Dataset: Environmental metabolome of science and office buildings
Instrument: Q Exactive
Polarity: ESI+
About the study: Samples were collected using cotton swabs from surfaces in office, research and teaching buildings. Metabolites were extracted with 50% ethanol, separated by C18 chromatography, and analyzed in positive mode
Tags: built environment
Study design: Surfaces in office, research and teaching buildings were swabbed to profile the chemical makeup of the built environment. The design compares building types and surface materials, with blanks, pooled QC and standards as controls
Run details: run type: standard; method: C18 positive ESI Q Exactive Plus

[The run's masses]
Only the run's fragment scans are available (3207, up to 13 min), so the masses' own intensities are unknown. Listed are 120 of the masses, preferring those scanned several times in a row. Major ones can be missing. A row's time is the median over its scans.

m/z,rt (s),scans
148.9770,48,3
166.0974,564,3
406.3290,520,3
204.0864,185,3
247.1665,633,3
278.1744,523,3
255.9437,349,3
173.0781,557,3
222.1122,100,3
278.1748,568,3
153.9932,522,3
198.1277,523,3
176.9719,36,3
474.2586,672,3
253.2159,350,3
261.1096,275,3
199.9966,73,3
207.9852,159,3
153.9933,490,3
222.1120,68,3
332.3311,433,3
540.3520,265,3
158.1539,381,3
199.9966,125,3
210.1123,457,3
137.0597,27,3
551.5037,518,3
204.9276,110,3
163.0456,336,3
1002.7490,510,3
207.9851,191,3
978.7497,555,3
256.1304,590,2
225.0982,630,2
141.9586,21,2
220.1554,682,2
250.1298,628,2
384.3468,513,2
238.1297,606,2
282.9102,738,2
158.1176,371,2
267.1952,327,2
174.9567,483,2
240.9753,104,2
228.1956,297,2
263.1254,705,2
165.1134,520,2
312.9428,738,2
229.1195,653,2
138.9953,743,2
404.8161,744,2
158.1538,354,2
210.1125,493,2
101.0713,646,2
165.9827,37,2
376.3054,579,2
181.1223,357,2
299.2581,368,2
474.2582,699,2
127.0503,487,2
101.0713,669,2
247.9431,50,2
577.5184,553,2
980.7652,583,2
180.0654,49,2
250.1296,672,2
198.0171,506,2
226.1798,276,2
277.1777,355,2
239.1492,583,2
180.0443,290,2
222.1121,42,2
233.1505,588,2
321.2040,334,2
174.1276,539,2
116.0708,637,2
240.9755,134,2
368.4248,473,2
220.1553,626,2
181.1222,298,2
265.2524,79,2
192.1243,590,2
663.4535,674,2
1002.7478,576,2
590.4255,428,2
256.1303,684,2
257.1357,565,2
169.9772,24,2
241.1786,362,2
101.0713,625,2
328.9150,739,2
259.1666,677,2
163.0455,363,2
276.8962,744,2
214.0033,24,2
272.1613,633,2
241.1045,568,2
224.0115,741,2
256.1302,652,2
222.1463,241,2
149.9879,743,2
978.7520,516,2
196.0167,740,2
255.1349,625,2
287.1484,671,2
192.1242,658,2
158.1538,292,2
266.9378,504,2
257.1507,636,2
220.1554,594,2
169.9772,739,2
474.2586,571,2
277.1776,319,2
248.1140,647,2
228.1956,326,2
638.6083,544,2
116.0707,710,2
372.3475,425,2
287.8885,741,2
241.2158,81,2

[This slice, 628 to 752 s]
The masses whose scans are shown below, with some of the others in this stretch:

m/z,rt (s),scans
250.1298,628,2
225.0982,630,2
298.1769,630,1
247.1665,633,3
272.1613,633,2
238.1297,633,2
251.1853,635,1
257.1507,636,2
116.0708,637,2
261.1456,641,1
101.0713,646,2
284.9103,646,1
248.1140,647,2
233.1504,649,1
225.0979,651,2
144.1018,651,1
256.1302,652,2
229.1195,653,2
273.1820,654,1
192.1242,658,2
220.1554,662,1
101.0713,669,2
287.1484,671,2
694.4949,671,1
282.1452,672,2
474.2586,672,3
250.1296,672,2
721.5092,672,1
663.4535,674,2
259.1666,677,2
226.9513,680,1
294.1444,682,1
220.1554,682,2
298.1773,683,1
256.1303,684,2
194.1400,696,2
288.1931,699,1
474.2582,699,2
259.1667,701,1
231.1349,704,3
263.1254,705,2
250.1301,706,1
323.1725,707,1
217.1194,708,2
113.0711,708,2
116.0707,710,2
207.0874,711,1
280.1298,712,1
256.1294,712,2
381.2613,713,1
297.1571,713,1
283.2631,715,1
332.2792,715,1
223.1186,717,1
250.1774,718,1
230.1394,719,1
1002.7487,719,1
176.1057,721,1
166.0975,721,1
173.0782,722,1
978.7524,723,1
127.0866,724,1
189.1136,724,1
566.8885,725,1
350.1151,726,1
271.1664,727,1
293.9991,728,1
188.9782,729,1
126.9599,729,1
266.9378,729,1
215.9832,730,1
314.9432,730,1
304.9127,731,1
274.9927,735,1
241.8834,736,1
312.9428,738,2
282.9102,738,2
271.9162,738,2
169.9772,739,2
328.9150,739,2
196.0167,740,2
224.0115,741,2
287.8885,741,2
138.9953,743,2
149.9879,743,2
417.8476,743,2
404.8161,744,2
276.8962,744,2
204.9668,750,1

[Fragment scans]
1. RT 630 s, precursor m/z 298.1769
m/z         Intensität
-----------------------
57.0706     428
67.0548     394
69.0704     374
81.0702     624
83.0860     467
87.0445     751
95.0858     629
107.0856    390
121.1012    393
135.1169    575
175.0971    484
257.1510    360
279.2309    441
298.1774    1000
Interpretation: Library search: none. Ranked ion formulas (unconfirmed): C14H24N3O4+ 0.26. By mass alone: 135.1169 C10H15+, 121.1012 C9H13+, 107.0856 C8H11+, 95.0858 C7H11+, 87.0445 C4H7O2+, 83.0860 C6H11+, 81.0702 C6H9+, 69.0704 C5H9+, 67.0548 C5H7+, 57.0706 C4H9+.

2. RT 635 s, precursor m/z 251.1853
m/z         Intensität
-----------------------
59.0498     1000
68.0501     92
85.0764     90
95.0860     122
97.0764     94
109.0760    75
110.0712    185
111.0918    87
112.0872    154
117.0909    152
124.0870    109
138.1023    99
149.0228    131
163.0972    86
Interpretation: Ion C12H27O5+, likely [M+H]+ of C12H26O5; structure open. Class: Organooxygen compounds.
Annotated peaks:
59.0498 = C3H7O+
95.0860 = C7H11+
117.0909 = C6H13O2+
163.0972 = C7H15O4+ loss of C5H12O
Possible structures for C12H26O5 [M+H]+ (probability):
Tetrapropylene glycol, CC(O)COC(C)COC(C)COC(C)CO: 31%
3-[3-[3-(3-hydroxypropoxy)propoxy]propoxy]propan-1-ol, OCCCOCCCOCCCOCCCO: 12%
other: 57%

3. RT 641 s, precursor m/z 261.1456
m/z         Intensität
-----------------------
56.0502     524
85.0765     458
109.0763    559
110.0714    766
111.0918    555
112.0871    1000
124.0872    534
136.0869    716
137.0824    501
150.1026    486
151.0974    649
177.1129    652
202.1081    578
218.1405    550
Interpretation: Best ion formula, uncertain: C12H17N6O+. Another ion of the same compound would help confirm this.
Annotated peaks:
56.0502 = C3H6N+
85.0765 = C4H9N2+
109.0763 = C6H9N2+
110.0714 = C5H8N3+
111.0918 = C6H11N2+
112.0871 = C5H10N3+
124.0872 = C6H10N3+
136.0869 = C7H10N3+
137.0824 = C6H9N4+
150.1026 = C8H12N3+
151.0974 = C7H11N4+
202.1081 = C10H12N5+ loss of C2H5NO
218.1405 = C11H16N5+ loss of HNCO

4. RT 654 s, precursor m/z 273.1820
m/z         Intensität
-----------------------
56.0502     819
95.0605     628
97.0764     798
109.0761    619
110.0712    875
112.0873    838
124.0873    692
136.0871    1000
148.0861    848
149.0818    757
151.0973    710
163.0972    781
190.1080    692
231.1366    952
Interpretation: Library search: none. Formula: undetermined. Neutral losses: C3H6 to 231.1366. By mass alone: 136.0871 C7H10N3+, 124.0873 C6H10N3+, 112.0873 C5H10N3+, 110.0712 C5H8N3+, 109.0761 C6H9N2+, 97.0764 C5H9N2+, 95.0605 C5H7N2+.

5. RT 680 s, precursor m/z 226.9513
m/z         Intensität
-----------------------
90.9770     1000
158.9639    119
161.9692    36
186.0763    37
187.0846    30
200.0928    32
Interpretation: Reads as salt cluster ion.

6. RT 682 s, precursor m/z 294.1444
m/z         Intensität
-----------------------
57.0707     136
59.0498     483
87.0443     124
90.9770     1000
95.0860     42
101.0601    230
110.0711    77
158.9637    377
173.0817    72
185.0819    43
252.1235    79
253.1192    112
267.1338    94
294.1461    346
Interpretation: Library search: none. Formula: undetermined. By mass alone: 110.0711 C5H8N3+, 101.0601 C5H9O2+, 87.0443 C4H7O2+, 59.0498 C3H7O+.

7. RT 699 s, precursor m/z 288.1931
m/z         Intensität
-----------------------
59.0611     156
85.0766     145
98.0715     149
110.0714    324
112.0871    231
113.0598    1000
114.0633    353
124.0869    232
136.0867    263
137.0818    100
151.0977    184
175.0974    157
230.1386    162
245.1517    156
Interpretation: Best ion formula, uncertain: C14H22N7+. Another ion of the same compound would help confirm this.
Annotated peaks:
59.0611 = C2H7N2+
85.0766 = C4H9N2+
98.0715 = C4H8N3+
110.0714 = C5H8N3+
112.0871 = C5H10N3+
124.0869 = C6H10N3+
136.0867 = C7H10N3+
137.0818 = C6H9N4+
151.0977 = C7H11N4+
175.0974 = C9H11N4+
245.1517 = C12H17N6+ loss of C2H5N

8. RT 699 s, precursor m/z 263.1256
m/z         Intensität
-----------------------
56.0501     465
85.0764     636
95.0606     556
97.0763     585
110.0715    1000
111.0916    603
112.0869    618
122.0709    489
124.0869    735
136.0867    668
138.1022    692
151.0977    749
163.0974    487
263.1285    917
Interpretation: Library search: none. Ranked ion formulas (unconfirmed): C11H15N6O2+ 0.09. By mass alone: 151.0977 C7H11N4+, 138.1022 C7H12N3+, 136.0867 C7H10N3+, 124.0869 C6H10N3+, 122.0709 C6H8N3+, 112.0869 C5H10N3+, 111.0916 C6H11N2+, 110.0715 C5H8N3+, 97.0763 C5H9N2+, 95.0606 C5H7N2+, 85.0764 C4H9N2+, 56.0501 C3H6N+.

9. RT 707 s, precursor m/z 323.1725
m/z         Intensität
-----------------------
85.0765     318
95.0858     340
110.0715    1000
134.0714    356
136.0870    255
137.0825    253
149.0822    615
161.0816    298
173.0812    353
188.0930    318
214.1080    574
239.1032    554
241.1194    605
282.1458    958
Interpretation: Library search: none. Formula: undetermined. By mass alone: 173.0812 C8H13O4+, 149.0822 C7H9N4+, 137.0825 C6H9N4+, 136.0870 C7H10N3+, 134.0714 C7H8N3+, 110.0715 C5H8N3+, 95.0858 C7H11+, 85.0765 C4H9N2+.

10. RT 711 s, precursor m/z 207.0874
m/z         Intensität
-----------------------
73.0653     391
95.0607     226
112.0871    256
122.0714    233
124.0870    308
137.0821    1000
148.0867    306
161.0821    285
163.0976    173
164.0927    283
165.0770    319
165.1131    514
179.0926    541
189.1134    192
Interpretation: Best ion formula, uncertain: C9H11N4O2+.
Annotated peaks:
95.0607 = C5H7N2+
122.0714 = C6H8N3+ loss of C3H3NO2
124.0870 = C6H10N3+ loss of C3HNO2
137.0821 = C6H9N4+ loss of C3H2O2
148.0867 = C8H10N3+ loss of CHNO2
161.0821 = C8H9N4+ loss of CH2O2
163.0976 = C8H11N4+ loss of CO2
165.0770 = C7H9N4O+ loss of C2H2O
179.0926 = C8H11N4O+ loss of CO

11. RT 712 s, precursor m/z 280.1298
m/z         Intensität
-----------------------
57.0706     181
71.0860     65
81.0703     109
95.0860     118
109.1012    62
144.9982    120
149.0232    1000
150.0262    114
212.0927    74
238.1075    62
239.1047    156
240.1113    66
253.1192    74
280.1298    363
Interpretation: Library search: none. Ranked ion formulas (unconfirmed): C13H18N3O4+ 0.09. By mass alone: 109.1012 C8H13+, 95.0860 C7H11+, 81.0703 C6H9+, 71.0860 C5H11+, 57.0706 C4H9+.

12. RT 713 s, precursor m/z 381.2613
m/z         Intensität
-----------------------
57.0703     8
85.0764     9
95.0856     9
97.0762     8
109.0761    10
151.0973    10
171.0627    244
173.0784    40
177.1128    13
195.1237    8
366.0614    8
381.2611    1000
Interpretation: Best ion formula, uncertain: C20H38NaO5+.
Annotated peaks:
151.0973 = C6H15O4+
171.0627 = C6H12NaO4+
173.0784 = C6H14NaO4+
381.2611 = C20H38NaO5+ (precursor)

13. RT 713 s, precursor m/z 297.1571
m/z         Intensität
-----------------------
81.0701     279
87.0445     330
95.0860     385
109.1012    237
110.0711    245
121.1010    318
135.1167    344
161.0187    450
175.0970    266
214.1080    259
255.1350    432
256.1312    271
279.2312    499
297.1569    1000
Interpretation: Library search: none. Formula: undetermined. By mass alone: 135.1167 C10H15+, 121.1010 C9H13+, 110.0711 C5H8N3+, 109.1012 C8H13+, 95.0860 C7H11+, 87.0445 C4H7O2+, 81.0701 C6H9+.

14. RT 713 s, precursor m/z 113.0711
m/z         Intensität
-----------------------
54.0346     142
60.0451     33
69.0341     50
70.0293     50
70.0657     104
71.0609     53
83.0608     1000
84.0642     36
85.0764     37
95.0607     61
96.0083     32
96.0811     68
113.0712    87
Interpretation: Ion C5H9N2O+, likely [M+H]+ of C5H8N2O; structure open.
Annotated peaks:
54.0346 = C3H4N+ loss of C2H5NO
69.0341 = C4H5O+ loss of CH4N2
70.0293 = C3H4NO+ loss of C2H5N
70.0657 = C4H8N+ loss of HNCO
71.0609 = C3H7N2+ loss of C2H2O
83.0608 = C4H7N2+ loss of CH2O
95.0607 = C5H7N2+ loss of H2O
113.0712 = C5H9N2O+ (precursor)

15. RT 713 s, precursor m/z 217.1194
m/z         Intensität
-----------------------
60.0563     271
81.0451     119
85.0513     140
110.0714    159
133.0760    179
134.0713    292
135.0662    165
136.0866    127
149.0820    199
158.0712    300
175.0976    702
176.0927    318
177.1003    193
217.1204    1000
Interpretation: Best ion formula, uncertain: C10H13N6+. This scan alone may not settle the call.
Annotated peaks:
81.0451 = C4H5N2+
110.0714 = C5H8N3+
133.0760 = C8H9N2+ loss of C2H4N4
134.0713 = C7H8N3+ loss of C3H5N3
135.0662 = C6H7N4+ loss of C4H6N2
136.0866 = C7H10N3+ loss of C3H3N3
149.0820 = C7H9N4+ loss of C3H4N2
158.0712 = C9H8N3+ loss of CH5N3
175.0976 = C9H11N4+ loss of CH2N2
176.0927 = C8H10N5+ loss of C2H3N
217.1204 = C10H13N6+ (precursor)

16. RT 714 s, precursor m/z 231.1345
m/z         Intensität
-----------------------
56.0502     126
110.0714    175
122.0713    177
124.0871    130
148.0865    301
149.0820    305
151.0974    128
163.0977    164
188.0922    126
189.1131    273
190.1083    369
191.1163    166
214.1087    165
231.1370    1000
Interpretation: Best ion formula, uncertain: C11H15N6+. Another ion of the same compound would help confirm this.
Annotated peaks:
56.0502 = C3H6N+
110.0714 = C5H8N3+
122.0713 = C6H8N3+
124.0871 = C6H10N3+
148.0865 = C8H10N3+ loss of C3H5N3
149.0820 = C7H9N4+ loss of C4H6N2
151.0974 = C7H11N4+ loss of C4H4N2
163.0977 = C8H11N4+ loss of C3H4N2
189.1131 = C10H13N4+ loss of CH2N2
190.1083 = C9H12N5+ loss of C2H3N
191.1163 = C9H13N5+•
214.1087 = C11H12N5+ loss of NH3
231.1370 = C11H15N6+ (precursor)

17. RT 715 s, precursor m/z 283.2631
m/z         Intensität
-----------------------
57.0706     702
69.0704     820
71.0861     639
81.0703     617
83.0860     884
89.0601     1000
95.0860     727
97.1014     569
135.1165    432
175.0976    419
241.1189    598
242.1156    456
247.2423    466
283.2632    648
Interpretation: A weak lead: FA 18:1, C18H34O2, [M+H]+.
Annotated peaks:
57.0706 = C4H9+
69.0704 = C5H9+
71.0861 = C5H11+
81.0703 = C6H9+
83.0860 = C6H11+
95.0860 = C7H11+
97.1014 = C7H13+
135.1165 = C10H15+
247.2423 = C18H31+ loss of 2 H2O
283.2632 = C18H35O2+ (precursor)

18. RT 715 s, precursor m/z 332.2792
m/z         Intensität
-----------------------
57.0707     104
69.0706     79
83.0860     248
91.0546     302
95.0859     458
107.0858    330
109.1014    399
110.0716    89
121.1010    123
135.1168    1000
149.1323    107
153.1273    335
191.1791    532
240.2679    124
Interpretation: Ion C18H38NO4+, likely [M+NH4]+ of C18H34O4; structure open.
Annotated peaks:
57.0707 = C4H9+
69.0706 = C5H9+
83.0860 = C6H11+
91.0546 = C7H7+
95.0859 = C7H11+
107.0858 = C8H11+
109.1014 = C8H13+
121.1010 = C9H13+
135.1168 = C10H15+
149.1323 = C11H17+
153.1273 = C10H17O+
Possible structures for C18H34O4 [M+NH4]+ (probability):
CC(C)CC(C)(C#CC(C)(CC(C)C)OCCO)OCCO: 18%
other: 82%

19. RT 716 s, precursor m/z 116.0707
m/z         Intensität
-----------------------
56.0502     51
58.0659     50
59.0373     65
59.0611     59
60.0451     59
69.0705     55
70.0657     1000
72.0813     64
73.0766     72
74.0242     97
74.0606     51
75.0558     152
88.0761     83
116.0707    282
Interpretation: [M+H]+ of C5H9NO2; best candidate, uncertain: Proline, O=C(O)C1CCCN1.
Annotated peaks:
56.0502 = C3H6N+ loss of C2H4O2
58.0659 = C3H8N+ loss of C2H2O2
60.0451 = C2H6NO+ loss of C3H4O
70.0657 = C4H8N+ loss of CH2O2
72.0813 = C4H10N+ loss of CO2
74.0242 = C2H4NO2+ loss of C3H6
74.0606 = C3H8NO+ loss of C2H2O
88.0761 = C4H10NO+ loss of CO
116.0707 = C5H10NO2+ (precursor)
Possible structures for C5H9NO2 [M+H]+ (probability):
Proline, O=C(O)C1CCCN1: 64%
2-(prop-1-enylamino)acetic acid, CC=CNCC(=O)O: 5%
other: 31%

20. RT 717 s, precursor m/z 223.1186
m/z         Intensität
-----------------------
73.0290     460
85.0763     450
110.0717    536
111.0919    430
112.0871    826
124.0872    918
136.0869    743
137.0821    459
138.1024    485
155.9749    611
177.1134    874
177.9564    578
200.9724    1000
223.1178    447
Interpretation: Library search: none. Formula: undetermined. Neutral losses: CH2O2 to 177.1134. By mass alone: 138.1024 C7H12N3+, 137.0821 C6H9N4+, 136.0869 C7H10N3+, 124.0872 C6H10N3+, 112.0871 C5H10N3+, 111.0919 C6H11N2+, 110.0717 C5H8N3+, 85.0763 C4H9N2+, 73.0290 C3H5O2+.

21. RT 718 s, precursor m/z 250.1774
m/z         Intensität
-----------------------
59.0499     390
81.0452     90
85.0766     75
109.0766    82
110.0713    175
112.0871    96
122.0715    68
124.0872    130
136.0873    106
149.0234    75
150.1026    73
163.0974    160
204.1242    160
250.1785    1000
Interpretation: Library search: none. Formula: undetermined. By mass alone: 85.0766 C4H9N2+, 59.0499 C3H7O+.

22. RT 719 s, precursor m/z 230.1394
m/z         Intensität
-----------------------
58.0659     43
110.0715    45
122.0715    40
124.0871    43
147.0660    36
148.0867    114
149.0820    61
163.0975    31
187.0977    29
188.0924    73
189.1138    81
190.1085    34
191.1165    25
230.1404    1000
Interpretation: Best ion formula, uncertain: C12H16N5+. Another ion of the same compound would help confirm this.
Annotated peaks:
58.0659 = C3H8N+
110.0715 = C5H8N3+
122.0715 = C6H8N3+
124.0871 = C6H10N3+
147.0660 = C7H7N4+ loss of C5H9N
148.0867 = C8H10N3+ loss of C4H6N2
149.0820 = C7H9N4+ loss of C5H7N
163.0975 = C8H11N4+ loss of C4H5N
187.0977 = C10H11N4+ loss of C2H5N
188.0924 = C9H10N5+ loss of C3H6
189.1138 = C10H13N4+ loss of C2H3N
190.1085 = C9H12N5+ loss of C3H4
230.1404 = C12H16N5+ (precursor)

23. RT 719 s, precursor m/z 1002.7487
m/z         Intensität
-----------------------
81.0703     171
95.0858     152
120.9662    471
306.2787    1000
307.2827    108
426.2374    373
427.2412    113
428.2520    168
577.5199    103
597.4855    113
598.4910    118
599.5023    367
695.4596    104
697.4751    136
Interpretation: Best ion formula, uncertain: C59H105NO9P+. Another ion of the same compound would help confirm this.
Annotated peaks:
81.0703 = C6H9+
95.0858 = C7H11+
306.2787 = C20H36NO+
577.5199 = C37H69O4+
597.4855 = C32H70O7P+
599.5023 = C39H67O4+

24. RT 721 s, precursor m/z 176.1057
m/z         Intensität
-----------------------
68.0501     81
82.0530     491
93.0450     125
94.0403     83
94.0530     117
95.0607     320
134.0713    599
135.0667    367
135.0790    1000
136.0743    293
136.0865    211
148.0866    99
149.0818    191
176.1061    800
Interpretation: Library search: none. Formula: undetermined. By mass alone: 148.0866 C8H10N3+, 135.0667 C6H7N4+, 134.0713 C7H8N3+, 68.0501 C4H6N+.

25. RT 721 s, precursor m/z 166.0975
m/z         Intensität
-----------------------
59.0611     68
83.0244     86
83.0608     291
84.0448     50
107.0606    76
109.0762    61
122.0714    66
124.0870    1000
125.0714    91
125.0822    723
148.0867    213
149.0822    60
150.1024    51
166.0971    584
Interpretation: Ion C8H12N3O+, likely [M+H]+ of C8H11N3O; structure open.
Annotated peaks:
59.0611 = C2H7N2+
83.0244 = C3H3N2O+ loss of C5H9N
83.0608 = C4H7N2+ loss of C4H5NO
84.0448 = C4H6NO+ loss of C4H6N2
107.0606 = C6H7N2+ loss of C2H5NO
109.0762 = C6H9N2+ loss of C2H3NO
122.0714 = C6H8N3+ loss of C2H4O
124.0870 = C6H10N3+ loss of C2H2O
125.0714 = C6H9N2O+ loss of C2H3N
148.0867 = C8H10N3+ loss of H2O
166.0971 = C8H12N3O+ (precursor)
Possible structures for C8H11N3O [M+H]+ (probability):
N-(2,5-dimethylpyrimidin-4-yl)acetamide, CC(=O)Nc1nc(C)ncc1C (in silico): 9%
CC(=O)Nc1cnc(C)nc1C (in silico): 4%
CC(=O)Nc1nc(C)cnc1C (in silico): 4%
other: 83%

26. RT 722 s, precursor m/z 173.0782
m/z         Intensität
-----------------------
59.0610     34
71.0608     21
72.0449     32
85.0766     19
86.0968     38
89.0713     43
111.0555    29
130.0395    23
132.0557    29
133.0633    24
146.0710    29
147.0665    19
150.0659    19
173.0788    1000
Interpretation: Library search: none. Formula: undetermined. By mass alone: 111.0555 C5H7N2O+, 71.0608 C3H7N2+.

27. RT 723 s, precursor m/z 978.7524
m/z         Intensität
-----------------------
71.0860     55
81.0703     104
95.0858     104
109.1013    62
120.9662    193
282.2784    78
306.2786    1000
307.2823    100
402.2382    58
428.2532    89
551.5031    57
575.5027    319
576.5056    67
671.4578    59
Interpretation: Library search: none. Formula: undetermined. By mass alone: 109.1013 C8H13+, 95.0858 C7H11+, 81.0703 C6H9+, 71.0860 C5H11+.

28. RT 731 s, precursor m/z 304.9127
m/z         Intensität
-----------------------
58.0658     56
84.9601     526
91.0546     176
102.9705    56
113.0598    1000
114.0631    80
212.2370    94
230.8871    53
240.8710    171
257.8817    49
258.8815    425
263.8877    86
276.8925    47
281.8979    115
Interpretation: Reads as inorganic or metal-containing ion.

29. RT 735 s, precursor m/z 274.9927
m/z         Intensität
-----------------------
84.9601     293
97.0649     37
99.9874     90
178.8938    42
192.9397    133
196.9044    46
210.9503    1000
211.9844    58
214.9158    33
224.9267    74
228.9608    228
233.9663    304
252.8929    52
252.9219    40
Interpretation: Reads as inorganic or metal-containing ion.

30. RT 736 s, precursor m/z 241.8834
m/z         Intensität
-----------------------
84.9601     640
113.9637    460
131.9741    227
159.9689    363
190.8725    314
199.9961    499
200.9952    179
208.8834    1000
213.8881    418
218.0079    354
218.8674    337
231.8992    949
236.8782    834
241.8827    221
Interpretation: Reads as inorganic or metal-containing ion.

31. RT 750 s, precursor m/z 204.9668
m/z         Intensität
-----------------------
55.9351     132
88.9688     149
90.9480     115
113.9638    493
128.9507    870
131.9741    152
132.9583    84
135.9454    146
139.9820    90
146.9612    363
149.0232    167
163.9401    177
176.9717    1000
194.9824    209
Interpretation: Reads as inorganic or metal-containing ion.

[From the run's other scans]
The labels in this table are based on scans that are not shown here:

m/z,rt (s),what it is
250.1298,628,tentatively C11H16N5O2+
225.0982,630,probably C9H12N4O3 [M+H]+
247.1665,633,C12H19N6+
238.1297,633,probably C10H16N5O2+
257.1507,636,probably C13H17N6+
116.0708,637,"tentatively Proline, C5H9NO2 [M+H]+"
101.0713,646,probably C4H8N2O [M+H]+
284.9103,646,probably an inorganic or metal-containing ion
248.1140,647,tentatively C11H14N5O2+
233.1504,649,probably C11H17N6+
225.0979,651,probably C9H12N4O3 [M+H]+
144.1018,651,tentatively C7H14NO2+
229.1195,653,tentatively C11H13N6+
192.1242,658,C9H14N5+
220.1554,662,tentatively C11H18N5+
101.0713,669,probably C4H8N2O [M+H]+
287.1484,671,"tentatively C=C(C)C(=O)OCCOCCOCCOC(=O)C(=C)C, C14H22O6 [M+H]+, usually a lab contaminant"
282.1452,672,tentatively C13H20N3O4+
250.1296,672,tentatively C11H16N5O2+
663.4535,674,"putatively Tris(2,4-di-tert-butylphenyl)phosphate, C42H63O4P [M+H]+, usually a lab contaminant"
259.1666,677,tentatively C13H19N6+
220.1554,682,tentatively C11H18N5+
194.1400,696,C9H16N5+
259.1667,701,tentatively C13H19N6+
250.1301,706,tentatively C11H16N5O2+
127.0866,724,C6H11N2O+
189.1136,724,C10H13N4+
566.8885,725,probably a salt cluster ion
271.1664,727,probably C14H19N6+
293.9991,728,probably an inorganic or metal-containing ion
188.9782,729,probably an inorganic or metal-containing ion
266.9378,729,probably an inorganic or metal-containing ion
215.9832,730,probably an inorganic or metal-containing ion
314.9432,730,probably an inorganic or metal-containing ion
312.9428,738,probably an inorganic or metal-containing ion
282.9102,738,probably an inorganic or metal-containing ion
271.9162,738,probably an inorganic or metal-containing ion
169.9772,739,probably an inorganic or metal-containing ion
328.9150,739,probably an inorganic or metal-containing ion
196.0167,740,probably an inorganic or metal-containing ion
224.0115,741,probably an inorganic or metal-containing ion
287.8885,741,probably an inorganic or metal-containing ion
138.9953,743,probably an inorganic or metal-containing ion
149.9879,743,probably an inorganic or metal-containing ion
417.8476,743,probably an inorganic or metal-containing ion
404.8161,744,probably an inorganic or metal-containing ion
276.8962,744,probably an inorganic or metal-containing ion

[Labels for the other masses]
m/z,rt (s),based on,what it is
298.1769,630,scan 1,unassigned
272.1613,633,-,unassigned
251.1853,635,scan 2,probably C12H26O5 [M+H]+
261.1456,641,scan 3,tentatively C12H17N6O+
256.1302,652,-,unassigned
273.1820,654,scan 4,unassigned
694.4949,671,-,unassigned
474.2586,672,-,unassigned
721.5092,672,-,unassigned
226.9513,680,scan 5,probably a salt cluster ion
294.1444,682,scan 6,unassigned
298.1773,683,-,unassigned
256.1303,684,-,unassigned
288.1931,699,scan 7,tentatively C14H22N7+
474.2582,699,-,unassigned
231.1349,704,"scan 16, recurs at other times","tentatively C11H15N6+ (perhaps background, or a peak's tail)"
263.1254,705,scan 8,unassigned
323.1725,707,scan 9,unassigned
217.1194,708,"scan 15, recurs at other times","tentatively C10H13N6+ (perhaps background, or a peak's tail)"
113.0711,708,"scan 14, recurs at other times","probably C5H8N2O [M+H]+ (perhaps background, or a peak's tail)"
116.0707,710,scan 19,"tentatively Proline, C5H9NO2 [M+H]+"
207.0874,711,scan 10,tentatively C9H11N4O2+
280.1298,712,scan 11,unassigned
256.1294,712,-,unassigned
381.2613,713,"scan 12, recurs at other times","tentatively C20H38NaO5+ (perhaps background, or a peak's tail)"
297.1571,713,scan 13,unassigned
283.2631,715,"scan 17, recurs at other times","tentatively FA 18:1, C18H34O2 [M+H]+ (perhaps background, or a peak's tail)"
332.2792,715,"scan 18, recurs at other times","probably C18H34O4 [M+NH4]+ (perhaps background, or a peak's tail)"
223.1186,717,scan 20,unassigned
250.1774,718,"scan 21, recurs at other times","unassigned (perhaps background, or a peak's tail)"
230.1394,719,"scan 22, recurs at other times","tentatively C12H16N5+ (perhaps background, or a peak's tail)"
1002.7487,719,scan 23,tentatively C59H105NO9P+
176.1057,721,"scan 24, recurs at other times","unassigned (perhaps background, or a peak's tail)"
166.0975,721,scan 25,probably C8H11N3O [M+H]+
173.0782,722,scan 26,unassigned
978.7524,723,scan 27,unassigned
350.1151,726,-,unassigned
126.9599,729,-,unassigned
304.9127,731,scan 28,probably an inorganic or metal-containing ion
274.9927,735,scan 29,probably an inorganic or metal-containing ion
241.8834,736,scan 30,probably an inorganic or metal-containing ion
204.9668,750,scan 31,probably an inorganic or metal-containing ion